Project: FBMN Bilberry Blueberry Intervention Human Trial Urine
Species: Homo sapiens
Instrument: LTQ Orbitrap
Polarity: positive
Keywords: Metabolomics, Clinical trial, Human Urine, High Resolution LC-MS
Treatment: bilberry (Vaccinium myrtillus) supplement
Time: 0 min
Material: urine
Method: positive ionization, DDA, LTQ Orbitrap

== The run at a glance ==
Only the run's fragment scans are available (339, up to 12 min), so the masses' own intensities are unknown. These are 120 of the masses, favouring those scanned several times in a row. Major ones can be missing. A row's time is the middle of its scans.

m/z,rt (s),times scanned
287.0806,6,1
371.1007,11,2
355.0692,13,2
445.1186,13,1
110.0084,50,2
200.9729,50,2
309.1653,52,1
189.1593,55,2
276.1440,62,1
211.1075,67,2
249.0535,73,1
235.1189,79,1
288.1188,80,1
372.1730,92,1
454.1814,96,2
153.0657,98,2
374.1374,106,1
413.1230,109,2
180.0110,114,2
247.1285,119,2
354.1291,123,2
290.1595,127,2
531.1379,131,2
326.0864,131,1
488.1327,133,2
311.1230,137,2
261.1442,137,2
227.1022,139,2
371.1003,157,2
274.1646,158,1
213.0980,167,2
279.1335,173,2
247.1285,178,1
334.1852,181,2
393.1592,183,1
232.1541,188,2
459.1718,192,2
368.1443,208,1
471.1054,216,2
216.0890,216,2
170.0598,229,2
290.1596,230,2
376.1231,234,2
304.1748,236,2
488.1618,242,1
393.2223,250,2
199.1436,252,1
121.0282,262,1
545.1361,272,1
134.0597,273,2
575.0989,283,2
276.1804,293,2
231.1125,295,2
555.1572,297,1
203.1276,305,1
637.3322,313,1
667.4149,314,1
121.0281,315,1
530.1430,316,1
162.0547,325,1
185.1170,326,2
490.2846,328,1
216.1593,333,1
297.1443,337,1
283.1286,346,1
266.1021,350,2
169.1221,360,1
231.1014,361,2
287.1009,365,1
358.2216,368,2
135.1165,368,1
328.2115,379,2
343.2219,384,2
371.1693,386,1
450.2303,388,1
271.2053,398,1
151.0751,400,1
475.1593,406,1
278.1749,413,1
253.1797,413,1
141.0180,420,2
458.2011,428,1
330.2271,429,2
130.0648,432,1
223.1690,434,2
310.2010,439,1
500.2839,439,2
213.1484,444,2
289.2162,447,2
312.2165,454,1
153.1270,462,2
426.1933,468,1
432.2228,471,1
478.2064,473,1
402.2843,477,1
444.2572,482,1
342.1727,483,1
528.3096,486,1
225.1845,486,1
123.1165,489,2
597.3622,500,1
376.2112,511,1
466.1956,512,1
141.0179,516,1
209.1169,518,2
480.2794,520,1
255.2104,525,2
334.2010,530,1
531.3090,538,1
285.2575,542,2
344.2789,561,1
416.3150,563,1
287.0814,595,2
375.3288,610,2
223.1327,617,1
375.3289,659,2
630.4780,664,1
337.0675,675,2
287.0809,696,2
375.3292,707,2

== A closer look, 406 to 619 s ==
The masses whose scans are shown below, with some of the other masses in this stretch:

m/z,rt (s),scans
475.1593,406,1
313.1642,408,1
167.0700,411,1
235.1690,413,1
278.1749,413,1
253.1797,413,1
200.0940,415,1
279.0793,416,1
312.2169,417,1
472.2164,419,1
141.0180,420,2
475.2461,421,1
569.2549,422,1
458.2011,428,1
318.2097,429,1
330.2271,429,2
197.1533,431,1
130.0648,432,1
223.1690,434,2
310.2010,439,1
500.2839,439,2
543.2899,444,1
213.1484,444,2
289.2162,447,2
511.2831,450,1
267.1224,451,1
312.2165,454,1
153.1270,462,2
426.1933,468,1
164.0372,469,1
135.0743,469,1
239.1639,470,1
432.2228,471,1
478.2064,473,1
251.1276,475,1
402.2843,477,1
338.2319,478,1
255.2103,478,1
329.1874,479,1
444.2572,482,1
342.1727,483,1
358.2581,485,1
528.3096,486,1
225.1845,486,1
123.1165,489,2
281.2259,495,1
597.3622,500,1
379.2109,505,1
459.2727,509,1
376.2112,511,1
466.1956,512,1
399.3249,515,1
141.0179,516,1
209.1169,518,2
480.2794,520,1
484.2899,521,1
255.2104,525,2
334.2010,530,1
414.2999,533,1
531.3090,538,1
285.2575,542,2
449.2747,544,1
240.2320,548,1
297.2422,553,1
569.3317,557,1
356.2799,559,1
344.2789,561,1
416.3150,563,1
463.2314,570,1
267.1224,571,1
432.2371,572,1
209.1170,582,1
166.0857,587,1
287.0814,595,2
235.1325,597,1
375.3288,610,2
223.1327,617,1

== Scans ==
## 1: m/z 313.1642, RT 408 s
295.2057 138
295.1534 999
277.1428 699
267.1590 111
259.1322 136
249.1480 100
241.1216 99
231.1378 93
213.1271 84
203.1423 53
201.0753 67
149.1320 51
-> C16H25O6+; most likely C16H24O6 as [M+H]+. No structure assigned.
Peaks:
  149.1320 C11H17+ (C5H8O6 lost)
  201.0753 C9H13O5+ (C7H12O lost)
  203.1423 C14H19O+ (C2H6O5 lost)
  213.1271 C15H17O+
  231.1378 C15H19O2+
  241.1216 C16H17O2+
  249.1480 C15H21O3+ (CH2O2 + H2O lost)
  259.1322 C16H19O3+ (3 H2O lost)
  267.1590 C15H23O4+ (CH2O2 lost)
  277.1428 C16H21O4+ (2 H2O lost)
  295.1534 C16H23O5+ (H2O lost)

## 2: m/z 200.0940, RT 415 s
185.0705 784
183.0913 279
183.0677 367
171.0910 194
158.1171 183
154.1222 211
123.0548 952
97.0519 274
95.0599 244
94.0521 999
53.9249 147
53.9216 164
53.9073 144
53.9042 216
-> Neutral losses: NH3 to 183.0677.

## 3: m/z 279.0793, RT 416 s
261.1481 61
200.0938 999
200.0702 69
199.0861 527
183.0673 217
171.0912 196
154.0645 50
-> C13H15N2O3S+; most likely C13H14N2O3S as [M+H]+. No structure assigned.
Peaks:
  154.0645 C11H8N+ (C2H7NO3S lost)
  171.0912 C11H11N2+ (C2H4O3S lost)
  183.0673 C12H9NO+•
  199.0861 C12H11N2O+ (CH4O2S lost)
  200.0702 C12H10NO2+ (CH5NOS lost)
  200.0938 C12H12N2O+•

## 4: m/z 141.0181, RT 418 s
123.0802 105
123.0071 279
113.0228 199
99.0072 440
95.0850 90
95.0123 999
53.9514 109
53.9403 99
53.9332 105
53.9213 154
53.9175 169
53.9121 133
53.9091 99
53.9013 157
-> Composition C6H5O4+; not identified further.
Peaks:
  95.0123 C5H3O2+ (CH2O2 lost)
  99.0072 C4H3O3+ (C2H2O lost)
  113.0228 C5H5O3+ (CO lost)

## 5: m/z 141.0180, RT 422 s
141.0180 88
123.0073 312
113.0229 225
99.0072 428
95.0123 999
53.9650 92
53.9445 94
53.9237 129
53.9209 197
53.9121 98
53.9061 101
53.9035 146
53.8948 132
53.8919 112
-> Composition C6H5O4+; not identified further.
Peaks:
  95.0123 C5H3O2+ (CH2O2 lost)
  99.0072 C4H3O3+ (C2H2O lost)
  113.0229 C5H5O3+ (CO lost)
  141.0180 precursor

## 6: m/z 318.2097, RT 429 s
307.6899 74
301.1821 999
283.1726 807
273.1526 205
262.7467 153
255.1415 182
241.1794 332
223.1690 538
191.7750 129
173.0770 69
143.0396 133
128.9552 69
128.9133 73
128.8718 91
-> Composition C16H32NO3S+; not identified further.
Peaks:
  223.1690 C14H23O2+
  241.1794 C14H25O3+ (C2H7NS lost)
  255.1415 C14H23O2S+
  283.1726 C16H27O2S+ (H2O + NH3 lost)
  301.1821 C16H29O3S+ (NH3 lost)

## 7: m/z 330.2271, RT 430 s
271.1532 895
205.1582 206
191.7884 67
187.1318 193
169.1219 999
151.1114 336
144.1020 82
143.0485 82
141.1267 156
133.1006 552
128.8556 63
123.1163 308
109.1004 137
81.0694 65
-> Composition C17H32NO5+; not identified further.
Peaks:
  81.0694 C6H9+
  109.1004 C8H13+
  123.1163 C9H15+
  133.1006 C10H13+
  141.1267 C9H17O+ (C8H15NO4 lost)
  143.0485 C10H7O+
  144.1020 C7H14NO2+ (C10H18O3 lost)
  151.1114 C10H15O+ (C7H17NO4 lost)
  169.1219 C10H17O2+ (C7H15NO3 lost)
  187.1318 C10H19O3+ (C7H13NO2 lost)
  205.1582 C14H21O+
  271.1532 C14H23O5+ (C3H9N lost)

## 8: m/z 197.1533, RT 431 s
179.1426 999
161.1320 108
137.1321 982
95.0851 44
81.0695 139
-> Composition C12H21O2+; not identified further.
Peaks:
  81.0695 C6H9+ (C6H12O2 lost)
  95.0851 C7H11+ (C5H10O2 lost)
  137.1321 C10H17+ (C2H4O2 lost)
  161.1320 C12H17+ (2 H2O lost)
  179.1426 C12H19O+ (H2O lost)

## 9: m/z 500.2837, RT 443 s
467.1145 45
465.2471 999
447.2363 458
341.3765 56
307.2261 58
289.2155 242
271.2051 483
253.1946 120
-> C25H42NO9+; most likely C25H38O9 as [M+NH4]+. No structure assigned. Likely class: Steroids and steroid derivatives.
Possible structures for C25H38O9 [M+NH4]+ (probability):
  11-beta-hydroxyandrosterone-3-glucuronide, CC12CC(O)C3C(CCC4CC(OC5OC(C(=O)O)C(O)C(O)C5O)CCC43C)C1CCC2=O, p=0.29
  CC12CC(O)C3C(CCC4CC(OC(=O)C(O)C(O)C(O)C(O)C=O)CCC43C)C1CCC2=O, p=0.05
  something else, p=0.66
Peaks:
  253.1946 C19H25+
  271.2051 C19H27O+
  289.2155 C19H29O2+
  307.2261 C19H31O3+ (C6H11NO6 lost)
  447.2363 C25H35O7+ (2 H2O + NH3 lost)
  465.2471 C25H37O8+ (H2O + NH3 lost)

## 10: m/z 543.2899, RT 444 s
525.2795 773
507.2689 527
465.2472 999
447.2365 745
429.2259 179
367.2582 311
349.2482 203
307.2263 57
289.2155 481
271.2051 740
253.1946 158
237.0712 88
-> Neutral losses: H2O to 525.2795, 2 H2O to 507.2689, C6H8O6 to 367.2582. Tentative formulas, best first: C26H43N2O10+ 0.83. Under C26H43N2O10+: assigned ions: 525.2795 C26H41N2O9+, 507.2689 C26H39N2O8+, 465.2472 C25H37O8+, 447.2365 C25H35O7+, 429.2259 C25H33O6+, 367.2582 C20H35N2O4+, 349.2482 C20H33N2O3+, 307.2263 C19H31O3+, 289.2155 C19H29O2+, 271.2051 C19H27O+, 253.1946 C19H25+, 237.0712 C7H13N2O7+.

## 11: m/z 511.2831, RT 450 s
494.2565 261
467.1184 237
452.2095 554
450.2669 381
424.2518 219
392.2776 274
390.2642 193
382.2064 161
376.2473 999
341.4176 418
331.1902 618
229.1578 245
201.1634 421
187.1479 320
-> Neutral losses: NH3 to 494.2565, C3H9N to 452.2095. Tentative formulas, best first: C26H43N2O6S+ 0.87. The first would be C26H39NO6S as [M+NH4]+. Under C26H43N2O6S+: fragments: 494.2565 C26H40NO6S+, 452.2095 C23H34NO6S+, 450.2669 C25H40NO4S+, 424.2518 C23H38NO4S+, 392.2776 C23H38NO4+, 390.2642 C23H36NO4+, 376.2473 C22H34NO4+, 331.1902 C20H27O4+, 229.1578 C16H21O+, 201.1634 C15H21+, 187.1479 C14H19+.

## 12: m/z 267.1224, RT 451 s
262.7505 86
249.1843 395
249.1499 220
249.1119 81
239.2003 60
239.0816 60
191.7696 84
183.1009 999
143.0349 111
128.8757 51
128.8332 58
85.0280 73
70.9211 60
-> Best ion formula, uncertain: C14H19O5+.
Peaks:
  85.0280 C4H5O2+ (C10H14O3 lost)
  183.1009 C10H15O3+ (C4H4O2 lost)
  249.1119 C14H17O4+ (H2O lost)

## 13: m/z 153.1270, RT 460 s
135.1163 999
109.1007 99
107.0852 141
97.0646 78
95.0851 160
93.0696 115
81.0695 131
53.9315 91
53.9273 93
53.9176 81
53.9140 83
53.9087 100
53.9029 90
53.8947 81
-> Composition C10H17O+; not identified further.
Peaks:
  81.0695 C6H9+ (C4H8O lost)
  93.0696 C7H9+ (C3H8O lost)
  95.0851 C7H11+ (C3H6O lost)
  97.0646 C6H9O+ (C4H8 lost)
  107.0852 C8H11+ (C2H6O lost)
  109.1007 C8H13+ (C2H4O lost)
  135.1163 C10H15+ (H2O lost)

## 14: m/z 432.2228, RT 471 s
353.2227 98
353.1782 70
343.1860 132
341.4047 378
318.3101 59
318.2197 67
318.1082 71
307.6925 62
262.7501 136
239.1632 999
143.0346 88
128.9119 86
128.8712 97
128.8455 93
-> Best ion formula, uncertain: C20H34NO9+.
Peaks:
  239.1632 C14H23O3+ (C6H11NO6 lost)

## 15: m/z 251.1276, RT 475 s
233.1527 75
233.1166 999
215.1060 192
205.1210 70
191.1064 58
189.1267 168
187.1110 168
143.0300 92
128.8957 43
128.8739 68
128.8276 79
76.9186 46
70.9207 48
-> Composition C14H19O4+; not identified further. This ion alone may not settle the call.
Peaks:
  187.1110 C13H15O+ (CH2O2 + H2O lost)
  189.1267 C13H17O+ (CH2O3 lost)
  191.1064 C12H15O2+ (C2H4O2 lost)
  205.1210 C13H17O2+ (CH2O2 lost)
  215.1060 C14H15O2+ (2 H2O lost)
  233.1166 C14H17O3+ (H2O lost)

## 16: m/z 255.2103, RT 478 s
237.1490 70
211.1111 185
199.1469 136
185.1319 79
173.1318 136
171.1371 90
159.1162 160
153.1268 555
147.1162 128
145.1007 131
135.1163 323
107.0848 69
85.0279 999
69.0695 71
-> Neutral losses: C4H8 to 199.1469.

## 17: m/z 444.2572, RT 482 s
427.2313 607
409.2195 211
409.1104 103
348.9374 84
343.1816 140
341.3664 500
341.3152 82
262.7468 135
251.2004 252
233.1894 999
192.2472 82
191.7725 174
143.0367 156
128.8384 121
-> Neutral losses: NH3 to 427.2313, H2O + NH3 to 409.2195.

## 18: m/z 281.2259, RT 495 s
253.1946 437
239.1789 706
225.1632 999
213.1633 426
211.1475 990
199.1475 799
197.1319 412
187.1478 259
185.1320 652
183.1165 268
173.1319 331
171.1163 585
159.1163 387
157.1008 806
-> Composition C21H29+; not identified further.
Peaks:
  157.1008 C12H13+ (C9H16 lost)
  159.1163 C12H15+ (C9H14 lost)
  171.1163 C13H15+ (C8H14 lost)
  173.1319 C13H17+ (C8H12 lost)
  183.1165 C14H15+ (C7H14 lost)
  185.1320 C14H17+ (C7H12 lost)
  187.1478 C14H19+ (C7H10 lost)
  197.1319 C15H17+ (C6H12 lost)
  199.1475 C15H19+ (C6H10 lost)
  211.1475 C16H19+ (C5H10 lost)
  213.1633 C16H21+ (C5H8 lost)
  225.1632 C17H21+ (C4H8 lost)
  239.1789 C18H23+ (C3H6 lost)
  253.1946 C19H25+ (C2H4 lost)

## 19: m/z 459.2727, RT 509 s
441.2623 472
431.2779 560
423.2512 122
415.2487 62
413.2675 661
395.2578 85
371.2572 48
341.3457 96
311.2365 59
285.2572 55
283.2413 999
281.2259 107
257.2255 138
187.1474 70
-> Best ion formula, uncertain: C27H39O6+.
Peaks:
  187.1474 C14H19+
  257.2255 C19H29+
  281.2259 C21H29+ (C6H10O6 lost)
  283.2413 C21H31+ (C6H8O6 lost)
  285.2572 C21H33+ (C6H6O6 lost)
  311.2365 C22H31O+ (C5H8O5 lost)
  371.2572 C24H35O3+ (C3H4O3 lost)
  395.2578 C26H35O3+ (CH2O2 + H2O lost)
  413.2675 C26H37O4+ (CH2O2 lost)
  423.2512 C27H35O4+ (2 H2O lost)
  431.2779 C26H39O5+ (CO lost)
  441.2623 C27H37O5+ (H2O lost)

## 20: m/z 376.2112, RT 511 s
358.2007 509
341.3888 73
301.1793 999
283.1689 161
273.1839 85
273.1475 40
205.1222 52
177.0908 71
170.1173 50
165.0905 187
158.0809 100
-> C21H30NO5+; most likely C21H29NO5 as [M+H]+. No structure assigned.
Peaks:
  158.0809 C7H12NO3+
  165.0905 C10H13O2+
  170.1173 C9H16NO2+
  177.0908 C11H13O2+ (C10H17NO3 lost)
  205.1222 C13H17O2+ (C8H13NO3 lost)
  273.1475 C17H21O3+ (C4H9NO2 lost)
  273.1839 C18H25O2+ (C3H5NO3 lost)
  283.1689 C19H23O2+ (C2H7NO3 lost)
  301.1793 C19H25O3+ (C2H5NO2 lost)
  358.2007 C21H28NO4+ (H2O lost)

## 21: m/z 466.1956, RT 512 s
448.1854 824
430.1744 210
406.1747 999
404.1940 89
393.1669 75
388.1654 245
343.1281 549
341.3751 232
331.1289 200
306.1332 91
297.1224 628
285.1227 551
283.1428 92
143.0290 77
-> C25H28N3O6+; most likely C25H27N3O6 as [M+H]+. No structure assigned. Likely class: Tetrapyrroles and derivatives.
Possible structures for C25H27N3O6 [M+H]+ (probability):
  Uroerythrin, C=CC1=C(C)C(=O)N=C1C=c1[nH]c(=Cc2[nH]c(O)c(C)c2CCC(=O)O)c(CCC(=O)O)c1C, p=0.25
  C=CC1=C(C)C(=Cc2[nH]c(C=C3NC(=O)C(C)=C3CCC(=O)O)c(CCC(=O)O)c2C)NC1=O, p=0.23
  something else, p=0.52
Peaks:
  283.1428 C17H19N2O2+ (C8H9NO4 lost)
  285.1227 C16H17N2O3+ (C9H11NO3 lost)
  297.1224 C17H17N2O3+ (C8H11NO3 lost)
  306.1332 C16H20NO5+ (C9H8N2O lost)
  331.1289 C17H19N2O5+ (C8H9NO lost)
  343.1281 C18H19N2O5+ (C7H9NO lost)
  388.1654 C23H22N3O3+ (C2H6O3 lost)
  406.1747 C23H24N3O4+ (C2H4O2 lost)
  430.1744 C25H24N3O4+ (2 H2O lost)
  448.1854 C25H26N3O5+ (H2O lost)

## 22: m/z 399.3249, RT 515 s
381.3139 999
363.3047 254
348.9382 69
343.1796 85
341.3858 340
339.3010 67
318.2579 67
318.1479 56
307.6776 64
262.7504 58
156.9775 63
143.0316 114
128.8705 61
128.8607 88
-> Best ion formula, uncertain: C27H43O2+.
Peaks:
  363.3047 C27H39+ (2 H2O lost)
  381.3139 C27H41O+ (H2O lost)

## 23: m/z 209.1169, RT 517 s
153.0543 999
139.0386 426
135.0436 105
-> Composition C12H17O3+; not identified further.
Peaks:
  135.0436 C8H7O2+ (C4H10O lost)
  139.0386 C7H7O3+ (C5H10 lost)
  153.0543 C8H9O3+ (C4H8 lost)

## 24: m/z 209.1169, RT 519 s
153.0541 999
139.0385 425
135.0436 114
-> Composition C12H17O3+; not identified further.
Peaks:
  135.0436 C8H7O2+ (C4H10O lost)
  139.0385 C7H7O3+ (C5H10 lost)
  153.0541 C8H9O3+ (C4H8 lost)

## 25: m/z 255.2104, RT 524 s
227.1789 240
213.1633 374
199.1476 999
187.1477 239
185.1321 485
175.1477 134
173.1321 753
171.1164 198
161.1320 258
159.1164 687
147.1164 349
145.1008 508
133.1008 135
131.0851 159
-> Composition C19H27+; not identified further. May be an in-source fragment.
Peaks:
  131.0851 C10H11+ (C9H16 lost)
  133.1008 C10H13+ (C9H14 lost)
  145.1008 C11H13+ (C8H14 lost)
  147.1164 C11H15+ (C8H12 lost)
  159.1164 C12H15+ (C7H12 lost)
  161.1320 C12H17+ (C7H10 lost)
  171.1164 C13H15+ (C6H12 lost)
  173.1321 C13H17+ (C6H10 lost)
  175.1477 C13H19+ (C6H8 lost)
  185.1321 C14H17+ (C5H10 lost)
  187.1477 C14H19+ (C5H8 lost)
  199.1476 C15H19+ (C4H8 lost)
  213.1633 C16H21+ (C3H6 lost)
  227.1789 C17H23+ (C2H4 lost)

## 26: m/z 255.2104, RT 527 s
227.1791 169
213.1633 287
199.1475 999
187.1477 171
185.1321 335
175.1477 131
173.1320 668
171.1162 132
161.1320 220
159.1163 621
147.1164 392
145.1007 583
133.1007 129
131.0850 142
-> Composition C19H27+; not identified further.
Peaks:
  131.0850 C10H11+ (C9H16 lost)
  133.1007 C10H13+ (C9H14 lost)
  145.1007 C11H13+ (C8H14 lost)
  147.1164 C11H15+ (C8H12 lost)
  159.1163 C12H15+ (C7H12 lost)
  161.1320 C12H17+ (C7H10 lost)
  171.1162 C13H15+ (C6H12 lost)
  173.1320 C13H17+ (C6H10 lost)
  175.1477 C13H19+ (C6H8 lost)
  185.1321 C14H17+ (C5H10 lost)
  187.1477 C14H19+ (C5H8 lost)
  199.1475 C15H19+ (C4H8 lost)
  213.1633 C16H21+ (C3H6 lost)
  227.1791 C17H23+ (C2H4 lost)

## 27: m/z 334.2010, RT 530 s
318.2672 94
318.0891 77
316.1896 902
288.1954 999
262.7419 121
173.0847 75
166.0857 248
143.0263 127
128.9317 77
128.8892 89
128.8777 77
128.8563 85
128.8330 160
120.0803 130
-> C19H28NO4+; most likely C19H27NO4 as [M+H]+. No structure assigned.
Possible structures for C19H27NO4 [M+H]+ (probability):
  Drotebanol, COc1ccc2c(c1OC)C13CCN(C)C(C2)C1(O)CCC(O)C3, p=0.24
  Methiosetin, CC(O)C1C(=O)C(=C(O)C2C(C)C=CC3CCCCC32)C(=O)N1C, p=0.04
  something else, p=0.72
Peaks:
  120.0803 C8H10N+
  166.0857 C9H12NO2+ (C10H16O2 lost)
  288.1954 C18H26NO2+ (CH2O2 lost)
  316.1896 C19H26NO3+ (H2O lost)

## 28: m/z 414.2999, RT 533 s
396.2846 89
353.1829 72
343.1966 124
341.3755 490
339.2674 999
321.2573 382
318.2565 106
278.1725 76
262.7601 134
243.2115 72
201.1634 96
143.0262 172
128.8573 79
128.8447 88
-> Composition C26H40NO3+; not identified further. Likely class: Steroids and steroid derivatives.
Peaks:
  201.1634 C15H21+
  321.2573 C24H33+ (C2H7NO3 lost)
  339.2674 C24H35O+ (C2H5NO2 lost)

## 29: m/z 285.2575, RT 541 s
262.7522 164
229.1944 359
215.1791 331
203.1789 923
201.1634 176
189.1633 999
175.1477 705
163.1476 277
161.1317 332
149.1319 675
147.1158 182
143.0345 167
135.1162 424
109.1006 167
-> Composition C21H33+; not identified further.
Peaks:
  109.1006 C8H13+ (C13H20 lost)
  135.1162 C10H15+ (C11H18 lost)
  147.1158 C11H15+ (C10H18 lost)
  149.1319 C11H17+ (C10H16 lost)
  161.1317 C12H17+ (C9H16 lost)
  163.1476 C12H19+ (C9H14 lost)
  175.1477 C13H19+ (C8H14 lost)
  189.1633 C14H21+ (C7H12 lost)
  201.1634 C15H21+ (C6H12 lost)
  203.1789 C15H23+ (C6H10 lost)
  215.1791 C16H23+ (C5H10 lost)
  229.1944 C17H25+ (C4H8 lost)

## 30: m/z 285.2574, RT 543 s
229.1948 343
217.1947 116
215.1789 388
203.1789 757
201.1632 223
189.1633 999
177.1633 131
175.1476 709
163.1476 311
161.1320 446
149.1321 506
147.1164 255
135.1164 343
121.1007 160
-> Composition C21H33+; not identified further.
Peaks:
  121.1007 C9H13+ (C12H20 lost)
  135.1164 C10H15+ (C11H18 lost)
  147.1164 C11H15+ (C10H18 lost)
  149.1321 C11H17+ (C10H16 lost)
  161.1320 C12H17+ (C9H16 lost)
  163.1476 C12H19+ (C9H14 lost)
  175.1476 C13H19+ (C8H14 lost)
  177.1633 C13H21+ (C8H12 lost)
  189.1633 C14H21+ (C7H12 lost)
  201.1632 C15H21+ (C6H12 lost)
  203.1789 C15H23+ (C6H10 lost)
  215.1789 C16H23+ (C5H10 lost)
  217.1947 C16H25+ (C5H8 lost)
  229.1948 C17H25+ (C4H8 lost)

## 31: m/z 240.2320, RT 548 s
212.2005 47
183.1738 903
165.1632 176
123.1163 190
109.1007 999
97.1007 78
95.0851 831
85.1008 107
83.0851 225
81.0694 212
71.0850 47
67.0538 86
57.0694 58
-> Best ion formula, uncertain: C15H30NO+.
Peaks:
  57.0694 C4H9+ (C11H21NO lost)
  67.0538 C5H7+ (C10H23NO lost)
  71.0850 C5H11+ (C10H19NO lost)
  81.0694 C6H9+ (C9H21NO lost)
  83.0851 C6H11+ (C9H19NO lost)
  85.1008 C6H13+ (C9H17NO lost)
  95.0851 C7H11+ (C8H19NO lost)
  97.1007 C7H13+ (C8H17NO lost)
  109.1007 C8H13+ (C7H17NO lost)
  123.1163 C9H15+ (C6H15NO lost)
  165.1632 C12H21+ (C3H9NO lost)
  183.1738 C12H23O+ (C3H7N lost)
  212.2005 C13H26NO+ (C2H4 lost)

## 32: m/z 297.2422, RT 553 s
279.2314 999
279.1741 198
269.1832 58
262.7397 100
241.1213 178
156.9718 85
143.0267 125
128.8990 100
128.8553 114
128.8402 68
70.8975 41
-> C18H33O3+; most likely C18H32O3 as [M+H]+. No structure assigned.
Peaks:
  279.2314 C18H31O2+ (H2O lost)

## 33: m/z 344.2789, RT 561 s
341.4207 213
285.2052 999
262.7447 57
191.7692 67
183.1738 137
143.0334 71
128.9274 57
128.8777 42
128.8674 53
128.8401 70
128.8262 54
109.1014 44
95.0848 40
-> Composition C19H38NO4+; not identified further.
Peaks:
  95.0848 C7H11+
  109.1014 C8H13+
  143.0334 C6H7O4+
  183.1738 C12H23O+ (C7H15NO3 lost)
  285.2052 C16H29O4+ (C3H9N lost)

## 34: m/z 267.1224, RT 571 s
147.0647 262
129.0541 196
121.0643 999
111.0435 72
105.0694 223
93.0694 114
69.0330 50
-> Composition C14H19O5+; not identified further.
Peaks:
  69.0330 C4H5O+ (C10H14O4 lost)
  93.0694 C7H9+ (C7H10O5 lost)
  105.0694 C8H9+ (C6H10O5 lost)
  111.0435 C6H7O2+ (C8H12O3 lost)
  121.0643 C8H9O+ (C6H10O4 lost)
  129.0541 C6H9O3+ (C8H10O2 lost)
  147.0647 C6H11O4+ (C8H8O lost)

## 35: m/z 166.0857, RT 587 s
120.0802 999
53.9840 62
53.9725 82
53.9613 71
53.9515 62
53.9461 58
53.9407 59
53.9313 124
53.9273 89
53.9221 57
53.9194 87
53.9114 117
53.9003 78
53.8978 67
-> Composition C9H12NO2+; not identified further.
Possible structures (probability):
  Cinnamic acid, O=C(O)C=Cc1ccccc1 as [M+NH4]+, p=0.25
  Phenylalanine, NC(Cc1ccccc1)C(=O)O as [M+H]+, p=0.03
  something else, p=0.72
Peaks:
  120.0802 C8H10N+ (CH2O2 lost)

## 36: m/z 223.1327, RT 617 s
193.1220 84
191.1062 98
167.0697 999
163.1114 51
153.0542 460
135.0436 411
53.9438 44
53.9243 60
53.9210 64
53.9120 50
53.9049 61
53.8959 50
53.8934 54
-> Composition C13H19O3+; not identified further.
Peaks:
  135.0436 C8H7O2+ (C5H12O lost)
  153.0542 C8H9O3+ (C5H10 lost)
  163.1114 C11H15O+ (C2H4O2 lost)
  167.0697 C9H11O3+ (C4H8 lost)
  191.1062 C12H15O2+ (CH4O lost)
  193.1220 C12H17O2+ (CH2O lost)

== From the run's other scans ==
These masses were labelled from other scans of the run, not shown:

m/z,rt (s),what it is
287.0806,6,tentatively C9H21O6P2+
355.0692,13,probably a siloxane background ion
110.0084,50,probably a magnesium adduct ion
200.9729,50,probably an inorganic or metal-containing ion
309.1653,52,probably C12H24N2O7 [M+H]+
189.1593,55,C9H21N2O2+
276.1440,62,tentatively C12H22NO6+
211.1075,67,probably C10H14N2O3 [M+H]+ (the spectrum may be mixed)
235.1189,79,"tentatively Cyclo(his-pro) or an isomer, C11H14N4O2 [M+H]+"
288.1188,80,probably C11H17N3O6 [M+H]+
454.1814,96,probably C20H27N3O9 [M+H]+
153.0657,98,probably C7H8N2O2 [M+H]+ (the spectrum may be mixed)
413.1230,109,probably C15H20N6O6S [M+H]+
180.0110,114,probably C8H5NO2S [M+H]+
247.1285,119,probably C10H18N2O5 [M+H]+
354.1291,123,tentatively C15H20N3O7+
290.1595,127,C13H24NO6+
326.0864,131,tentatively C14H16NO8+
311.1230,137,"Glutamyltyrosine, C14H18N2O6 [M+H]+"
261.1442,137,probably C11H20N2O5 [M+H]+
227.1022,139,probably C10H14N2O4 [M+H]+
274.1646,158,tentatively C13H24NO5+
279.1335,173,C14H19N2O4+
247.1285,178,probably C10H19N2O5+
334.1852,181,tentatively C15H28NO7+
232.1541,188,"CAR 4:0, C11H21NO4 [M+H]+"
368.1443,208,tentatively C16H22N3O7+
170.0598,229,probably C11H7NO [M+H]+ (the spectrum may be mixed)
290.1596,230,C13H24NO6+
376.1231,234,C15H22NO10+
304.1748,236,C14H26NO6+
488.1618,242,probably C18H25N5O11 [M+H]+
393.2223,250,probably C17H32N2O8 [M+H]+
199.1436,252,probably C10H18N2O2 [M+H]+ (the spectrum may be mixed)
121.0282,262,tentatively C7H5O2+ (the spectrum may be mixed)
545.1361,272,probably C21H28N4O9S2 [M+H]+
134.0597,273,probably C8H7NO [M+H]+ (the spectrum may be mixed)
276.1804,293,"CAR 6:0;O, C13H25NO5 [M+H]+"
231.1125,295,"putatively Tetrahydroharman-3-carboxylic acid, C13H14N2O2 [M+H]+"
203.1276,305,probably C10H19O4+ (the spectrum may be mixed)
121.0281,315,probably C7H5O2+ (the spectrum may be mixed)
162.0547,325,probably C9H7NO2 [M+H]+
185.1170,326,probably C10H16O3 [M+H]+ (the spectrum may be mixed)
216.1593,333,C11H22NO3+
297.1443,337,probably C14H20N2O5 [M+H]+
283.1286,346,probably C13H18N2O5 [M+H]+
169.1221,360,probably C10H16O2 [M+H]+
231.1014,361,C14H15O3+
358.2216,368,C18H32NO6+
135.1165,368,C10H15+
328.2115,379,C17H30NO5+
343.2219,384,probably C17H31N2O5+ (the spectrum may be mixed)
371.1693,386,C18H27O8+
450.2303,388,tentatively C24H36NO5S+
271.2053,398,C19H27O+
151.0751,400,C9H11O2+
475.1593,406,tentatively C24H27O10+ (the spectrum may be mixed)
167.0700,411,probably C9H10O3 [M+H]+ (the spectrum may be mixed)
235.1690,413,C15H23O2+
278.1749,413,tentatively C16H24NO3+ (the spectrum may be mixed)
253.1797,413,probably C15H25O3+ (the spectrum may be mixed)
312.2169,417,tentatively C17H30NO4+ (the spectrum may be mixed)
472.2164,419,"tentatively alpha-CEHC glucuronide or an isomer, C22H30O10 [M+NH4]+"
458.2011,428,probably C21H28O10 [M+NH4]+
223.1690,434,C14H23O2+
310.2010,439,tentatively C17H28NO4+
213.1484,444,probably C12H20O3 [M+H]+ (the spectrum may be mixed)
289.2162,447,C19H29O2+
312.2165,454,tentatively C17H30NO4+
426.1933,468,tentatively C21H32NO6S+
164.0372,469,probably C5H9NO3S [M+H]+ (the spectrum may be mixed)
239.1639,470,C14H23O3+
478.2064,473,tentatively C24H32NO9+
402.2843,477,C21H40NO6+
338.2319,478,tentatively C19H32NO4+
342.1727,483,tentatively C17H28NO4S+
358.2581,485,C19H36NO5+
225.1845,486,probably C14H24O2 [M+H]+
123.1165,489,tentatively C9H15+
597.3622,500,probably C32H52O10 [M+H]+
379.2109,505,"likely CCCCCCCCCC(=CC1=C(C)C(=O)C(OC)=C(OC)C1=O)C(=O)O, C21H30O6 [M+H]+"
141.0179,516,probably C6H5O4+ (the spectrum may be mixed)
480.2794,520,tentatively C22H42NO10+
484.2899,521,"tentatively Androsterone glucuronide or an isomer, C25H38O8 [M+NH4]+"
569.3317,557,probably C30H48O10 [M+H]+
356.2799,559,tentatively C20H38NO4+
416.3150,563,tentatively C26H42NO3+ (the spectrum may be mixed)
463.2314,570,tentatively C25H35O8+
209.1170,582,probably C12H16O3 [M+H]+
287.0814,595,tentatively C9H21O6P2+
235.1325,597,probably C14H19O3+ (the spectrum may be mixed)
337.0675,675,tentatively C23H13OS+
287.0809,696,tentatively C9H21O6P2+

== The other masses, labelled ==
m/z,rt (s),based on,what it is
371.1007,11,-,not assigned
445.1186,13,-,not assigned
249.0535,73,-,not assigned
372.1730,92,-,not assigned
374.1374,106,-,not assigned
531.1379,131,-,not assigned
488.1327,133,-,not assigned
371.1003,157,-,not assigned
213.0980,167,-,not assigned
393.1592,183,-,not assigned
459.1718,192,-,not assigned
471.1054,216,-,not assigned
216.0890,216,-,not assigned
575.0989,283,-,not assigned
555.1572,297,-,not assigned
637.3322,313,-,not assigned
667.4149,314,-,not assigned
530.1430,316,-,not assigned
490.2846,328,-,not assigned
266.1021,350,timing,probably [M+H-NH3]+ of the molecule that gives 283.1286 (C13H18N2O5)
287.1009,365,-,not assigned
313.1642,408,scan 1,probably C16H24O6 [M+H]+
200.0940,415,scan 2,not assigned
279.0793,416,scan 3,probably C13H14N2O3S [M+H]+
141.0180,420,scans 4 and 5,C6H5O4+
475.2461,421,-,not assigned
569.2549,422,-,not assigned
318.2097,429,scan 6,C16H32NO3S+
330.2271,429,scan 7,C17H32NO5+
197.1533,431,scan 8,C12H21O2+
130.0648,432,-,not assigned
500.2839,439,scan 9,probably C25H38O9 [M+NH4]+
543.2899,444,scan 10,not assigned
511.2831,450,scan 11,not assigned
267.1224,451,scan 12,tentatively C14H19O5+
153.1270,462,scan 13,C10H17O+
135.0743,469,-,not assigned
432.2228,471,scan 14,tentatively C20H34NO9+
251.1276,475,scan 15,probably C14H19O4+
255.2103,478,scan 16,not assigned
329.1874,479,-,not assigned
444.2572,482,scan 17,not assigned
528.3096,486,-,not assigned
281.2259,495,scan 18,C21H29+
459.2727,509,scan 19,tentatively C27H39O6+
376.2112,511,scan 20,probably C21H29NO5 [M+H]+
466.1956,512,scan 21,probably C25H27N3O6 [M+H]+
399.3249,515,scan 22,tentatively C27H43O2+
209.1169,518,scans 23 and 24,C12H17O3+
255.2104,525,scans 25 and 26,C19H27+
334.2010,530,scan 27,probably C19H27NO4 [M+H]+
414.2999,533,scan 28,C26H40NO3+
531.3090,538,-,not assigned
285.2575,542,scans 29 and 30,C21H33+
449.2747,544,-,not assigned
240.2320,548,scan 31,tentatively C15H30NO+
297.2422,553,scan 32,probably C18H32O3 [M+H]+
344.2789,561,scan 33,C19H38NO4+
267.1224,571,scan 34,C14H19O5+
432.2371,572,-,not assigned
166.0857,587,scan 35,C9H12NO2+
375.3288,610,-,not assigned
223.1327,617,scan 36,C13H19O3+
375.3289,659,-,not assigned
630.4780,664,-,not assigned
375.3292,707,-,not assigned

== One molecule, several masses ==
- At 346 s, 2 masses probably come from one molecule, C13H18N2O5: 283.1286 [M+H]+ and 266.1021 [M+H-NH3]+.